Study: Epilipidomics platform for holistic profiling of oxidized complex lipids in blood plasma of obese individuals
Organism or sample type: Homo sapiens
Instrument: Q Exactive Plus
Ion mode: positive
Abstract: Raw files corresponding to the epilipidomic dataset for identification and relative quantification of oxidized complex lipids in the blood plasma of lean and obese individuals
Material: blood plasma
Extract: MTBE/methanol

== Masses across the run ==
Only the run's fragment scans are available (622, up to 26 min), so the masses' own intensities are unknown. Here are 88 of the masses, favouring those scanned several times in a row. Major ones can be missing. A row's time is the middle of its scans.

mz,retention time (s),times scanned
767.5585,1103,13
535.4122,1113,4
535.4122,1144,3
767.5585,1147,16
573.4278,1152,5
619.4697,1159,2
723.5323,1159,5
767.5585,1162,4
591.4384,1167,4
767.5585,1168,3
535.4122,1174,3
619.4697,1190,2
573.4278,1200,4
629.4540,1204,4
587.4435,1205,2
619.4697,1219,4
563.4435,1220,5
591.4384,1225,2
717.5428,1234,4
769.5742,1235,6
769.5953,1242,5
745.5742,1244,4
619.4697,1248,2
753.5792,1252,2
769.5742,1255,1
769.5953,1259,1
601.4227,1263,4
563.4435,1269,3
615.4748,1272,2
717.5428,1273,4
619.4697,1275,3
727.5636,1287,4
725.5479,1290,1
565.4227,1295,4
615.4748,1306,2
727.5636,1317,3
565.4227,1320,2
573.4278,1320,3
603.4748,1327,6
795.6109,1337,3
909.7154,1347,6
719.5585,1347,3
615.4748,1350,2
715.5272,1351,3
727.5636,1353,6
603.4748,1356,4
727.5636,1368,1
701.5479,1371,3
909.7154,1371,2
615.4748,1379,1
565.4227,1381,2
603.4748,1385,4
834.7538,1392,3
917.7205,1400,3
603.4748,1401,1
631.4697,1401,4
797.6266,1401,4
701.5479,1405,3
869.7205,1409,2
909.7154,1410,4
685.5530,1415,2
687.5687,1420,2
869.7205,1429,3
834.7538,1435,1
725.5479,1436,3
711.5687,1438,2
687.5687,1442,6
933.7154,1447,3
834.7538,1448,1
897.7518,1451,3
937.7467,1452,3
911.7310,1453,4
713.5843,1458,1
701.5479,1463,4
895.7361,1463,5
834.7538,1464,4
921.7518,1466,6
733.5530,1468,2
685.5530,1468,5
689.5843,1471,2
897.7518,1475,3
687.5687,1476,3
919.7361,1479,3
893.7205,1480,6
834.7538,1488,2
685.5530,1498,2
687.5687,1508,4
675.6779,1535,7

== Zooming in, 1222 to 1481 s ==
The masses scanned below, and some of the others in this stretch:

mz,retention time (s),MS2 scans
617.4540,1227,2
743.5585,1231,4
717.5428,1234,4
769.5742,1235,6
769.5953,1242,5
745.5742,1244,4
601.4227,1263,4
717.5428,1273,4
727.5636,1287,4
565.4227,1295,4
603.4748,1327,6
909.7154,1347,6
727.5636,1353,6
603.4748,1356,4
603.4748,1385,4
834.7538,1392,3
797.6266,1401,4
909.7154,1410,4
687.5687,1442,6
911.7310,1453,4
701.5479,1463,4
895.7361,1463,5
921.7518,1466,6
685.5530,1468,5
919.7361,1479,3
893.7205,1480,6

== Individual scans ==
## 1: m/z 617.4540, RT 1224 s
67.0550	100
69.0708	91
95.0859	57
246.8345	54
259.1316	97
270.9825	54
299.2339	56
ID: A weak lead: PA 31:0, C34H67O8P, [M+H-H2O]+. A better scan would help confirm this.
Annotated peaks:
- 67.0550 = C5H7+
- 69.0708 = C5H9+
- 95.0859 = C7H11+
- 259.1316 = C9H24O6P+

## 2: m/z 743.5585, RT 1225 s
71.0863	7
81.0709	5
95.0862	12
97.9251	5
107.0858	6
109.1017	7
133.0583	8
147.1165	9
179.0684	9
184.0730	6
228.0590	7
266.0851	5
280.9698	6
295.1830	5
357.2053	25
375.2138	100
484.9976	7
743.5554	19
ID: Small ions: 109.1017 C8H13+, 107.0858 C8H11+, 95.0862 C7H11+. No confident formula. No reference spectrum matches.

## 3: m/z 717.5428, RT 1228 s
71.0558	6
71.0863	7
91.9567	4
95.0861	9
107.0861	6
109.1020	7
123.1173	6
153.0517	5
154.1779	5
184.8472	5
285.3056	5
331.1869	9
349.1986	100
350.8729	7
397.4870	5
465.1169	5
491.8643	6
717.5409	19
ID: Small ions: 123.1173 C9H15+, 109.1020 C8H13+, 107.0861 C8H11+, 95.0861 C7H11+, 71.0863 C5H11+. Candidate ion formulas, none certain: C39H77N2O7S+, score 0.13. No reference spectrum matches.

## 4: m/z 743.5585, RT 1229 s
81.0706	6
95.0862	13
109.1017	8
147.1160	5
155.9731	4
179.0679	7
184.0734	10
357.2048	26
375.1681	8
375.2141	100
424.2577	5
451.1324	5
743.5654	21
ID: Small ions: 109.1017 C8H13+, 95.0862 C7H11+, 81.0706 C6H9+. No confident formula. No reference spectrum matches.

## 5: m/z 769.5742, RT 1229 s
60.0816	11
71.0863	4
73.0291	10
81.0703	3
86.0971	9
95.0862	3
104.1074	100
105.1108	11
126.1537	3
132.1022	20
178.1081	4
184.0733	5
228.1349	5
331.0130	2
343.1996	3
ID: Small ions: 132.1022 C6H14NO2+, 104.1074 C5H14NO+, 86.0971 C5H12N+, 73.0291 C3H5O2+. Commonly read as 104.1074 (choline), though other structures fit. No confident formula. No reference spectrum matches.

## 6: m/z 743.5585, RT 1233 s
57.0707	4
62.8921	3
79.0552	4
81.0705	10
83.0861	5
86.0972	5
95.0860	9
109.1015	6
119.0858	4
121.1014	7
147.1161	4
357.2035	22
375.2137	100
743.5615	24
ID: Small ions: 121.1014 C9H13+, 109.1015 C8H13+, 95.0860 C7H11+, 83.0861 C6H11+, 81.0705 C6H9+. No confident formula. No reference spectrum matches.

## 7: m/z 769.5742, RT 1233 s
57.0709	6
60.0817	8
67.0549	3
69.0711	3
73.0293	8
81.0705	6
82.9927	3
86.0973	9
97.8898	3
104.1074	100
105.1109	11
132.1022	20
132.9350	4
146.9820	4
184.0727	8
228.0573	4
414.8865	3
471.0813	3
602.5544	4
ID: Small ions: 132.1022 C6H14NO2+, 104.1074 C5H14NO+, 86.0973 C5H12N+, 81.0705 C6H9+. Commonly read as 104.1074 (choline), though other structures fit. No confident formula. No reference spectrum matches.

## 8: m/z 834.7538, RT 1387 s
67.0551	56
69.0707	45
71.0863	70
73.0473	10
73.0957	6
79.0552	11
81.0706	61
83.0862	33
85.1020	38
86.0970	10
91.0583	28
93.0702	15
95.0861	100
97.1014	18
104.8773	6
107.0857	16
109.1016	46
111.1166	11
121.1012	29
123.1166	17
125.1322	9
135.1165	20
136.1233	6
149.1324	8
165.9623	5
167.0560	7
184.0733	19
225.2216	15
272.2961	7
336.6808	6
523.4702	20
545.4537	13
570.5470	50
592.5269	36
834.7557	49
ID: The ion is C52H100NO6+. Class: Glycerolipids.
Annotated peaks:
- 67.0551 = C5H7+
- 69.0707 = C5H9+
- 71.0863 = C5H11+
- 79.0552 = C6H7+
- 81.0706 = C6H9+
- 83.0862 = C6H11+
- 85.1020 = C6H13+
- 93.0702 = C7H9+
- 95.0861 = C7H11+
- 97.1014 = C7H13+
- 107.0857 = C8H11+
- 109.1016 = C8H13+
- 111.1166 = C8H15+
- 121.1012 = C9H13+
- 123.1166 = C9H15+
- 125.1322 = C9H17+
- 135.1165 = C10H15+
- 149.1324 = C11H17+
- 167.0560 = C5H11O6+
- 225.2216 = C15H29O+
- 272.2961 = C17H38NO+
- 570.5470 = C35H72NO4+
- 834.7557 = precursor

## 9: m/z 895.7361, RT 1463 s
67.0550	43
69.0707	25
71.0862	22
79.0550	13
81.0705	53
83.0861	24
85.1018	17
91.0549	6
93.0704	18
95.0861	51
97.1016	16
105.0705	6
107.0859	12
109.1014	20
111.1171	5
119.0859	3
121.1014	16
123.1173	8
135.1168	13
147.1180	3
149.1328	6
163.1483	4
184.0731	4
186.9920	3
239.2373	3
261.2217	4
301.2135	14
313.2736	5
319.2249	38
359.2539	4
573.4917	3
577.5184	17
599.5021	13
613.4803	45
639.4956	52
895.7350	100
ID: Tentative composition C55H100NaO7+.
Annotated peaks:
- 67.0550 = C5H7+
- 69.0707 = C5H9+
- 71.0862 = C5H11+
- 79.0550 = C6H7+
- 81.0705 = C6H9+
- 83.0861 = C6H11+
- 85.1018 = C6H13+
- 91.0549 = C7H7+
- 93.0704 = C7H9+
- 95.0861 = C7H11+
- 97.1016 = C7H13+
- 105.0705 = C8H9+
- 107.0859 = C8H11+
- 109.1014 = C8H13+
- 111.1171 = C8H15+
- 119.0859 = C9H11+
- 121.1014 = C9H13+
- 123.1173 = C9H15+
- 135.1168 = C10H15+
- 147.1180 = C11H15+
- 149.1328 = C11H17+
- 163.1483 = C12H19+
- 239.2373 = C16H31O+
- 261.2217 = C18H29O+
- 319.2249 = C18H32NaO3+
- 573.4917 = C37H65O4+
- 577.5184 = C35H70NaO4+
- 599.5021 = C37H68NaO4+
- 895.7350 = precursor

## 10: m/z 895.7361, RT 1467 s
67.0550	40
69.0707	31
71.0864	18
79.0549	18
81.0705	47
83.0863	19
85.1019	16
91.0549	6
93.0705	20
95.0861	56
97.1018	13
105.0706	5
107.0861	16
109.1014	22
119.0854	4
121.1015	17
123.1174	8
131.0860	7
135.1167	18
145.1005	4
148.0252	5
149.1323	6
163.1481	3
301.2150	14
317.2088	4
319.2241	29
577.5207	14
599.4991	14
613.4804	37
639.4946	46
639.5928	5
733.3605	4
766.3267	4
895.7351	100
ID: Tentative composition C55H100NaO7+.
Annotated peaks:
- 67.0550 = C5H7+
- 69.0707 = C5H9+
- 71.0864 = C5H11+
- 79.0549 = C6H7+
- 81.0705 = C6H9+
- 83.0863 = C6H11+
- 85.1019 = C6H13+
- 91.0549 = C7H7+
- 93.0705 = C7H9+
- 95.0861 = C7H11+
- 97.1018 = C7H13+
- 105.0706 = C8H9+
- 107.0861 = C8H11+
- 109.1014 = C8H13+
- 119.0854 = C9H11+
- 121.1015 = C9H13+
- 123.1174 = C9H15+
- 131.0860 = C10H11+
- 135.1167 = C10H15+
- 149.1323 = C11H17+
- 163.1481 = C12H19+
- 301.2150 = C18H30NaO2+
- 895.7351 = precursor

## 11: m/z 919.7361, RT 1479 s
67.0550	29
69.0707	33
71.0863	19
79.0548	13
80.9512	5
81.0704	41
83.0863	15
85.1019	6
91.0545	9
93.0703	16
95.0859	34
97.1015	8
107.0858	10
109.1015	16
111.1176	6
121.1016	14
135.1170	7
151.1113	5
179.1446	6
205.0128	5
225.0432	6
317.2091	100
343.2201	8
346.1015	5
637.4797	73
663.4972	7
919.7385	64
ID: Tentative composition C57H100NaO7+.
Annotated peaks:
- 67.0550 = C5H7+
- 69.0707 = C5H9+
- 71.0863 = C5H11+
- 79.0548 = C6H7+
- 81.0704 = C6H9+
- 83.0863 = C6H11+
- 85.1019 = C6H13+
- 91.0545 = C7H7+
- 93.0703 = C7H9+
- 95.0859 = C7H11+
- 97.1015 = C7H13+
- 107.0858 = C8H11+
- 109.1015 = C8H13+
- 111.1176 = C8H15+
- 121.1016 = C9H13+
- 135.1170 = C10H15+
- 179.1446 = C12H19O+
- 317.2091 = C18H30NaO3+
- 663.4972 = C41H68NaO5+
- 919.7385 = precursor

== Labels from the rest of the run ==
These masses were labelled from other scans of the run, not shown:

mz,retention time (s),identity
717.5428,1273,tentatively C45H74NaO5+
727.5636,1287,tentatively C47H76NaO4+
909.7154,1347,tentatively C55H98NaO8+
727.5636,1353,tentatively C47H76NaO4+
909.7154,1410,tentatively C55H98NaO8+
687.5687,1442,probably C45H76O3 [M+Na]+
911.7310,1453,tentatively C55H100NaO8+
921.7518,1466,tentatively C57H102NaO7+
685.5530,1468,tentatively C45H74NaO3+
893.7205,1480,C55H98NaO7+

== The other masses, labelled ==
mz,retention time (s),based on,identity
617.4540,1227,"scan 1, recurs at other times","tentatively PA 31:0, C34H67O8P [M+H-H2O]+ (perhaps background, or a peak's tail)"
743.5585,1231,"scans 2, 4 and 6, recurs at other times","unassigned (perhaps background, or a peak's tail)"
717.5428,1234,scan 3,unassigned
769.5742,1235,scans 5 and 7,unassigned
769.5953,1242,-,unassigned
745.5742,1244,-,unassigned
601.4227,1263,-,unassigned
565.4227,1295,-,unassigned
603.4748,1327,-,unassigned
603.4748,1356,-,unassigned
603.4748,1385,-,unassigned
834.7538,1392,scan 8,C52H100NO6+
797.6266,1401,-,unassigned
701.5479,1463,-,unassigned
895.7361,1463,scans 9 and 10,tentatively C55H100NaO7+
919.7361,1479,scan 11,tentatively C57H100NaO7+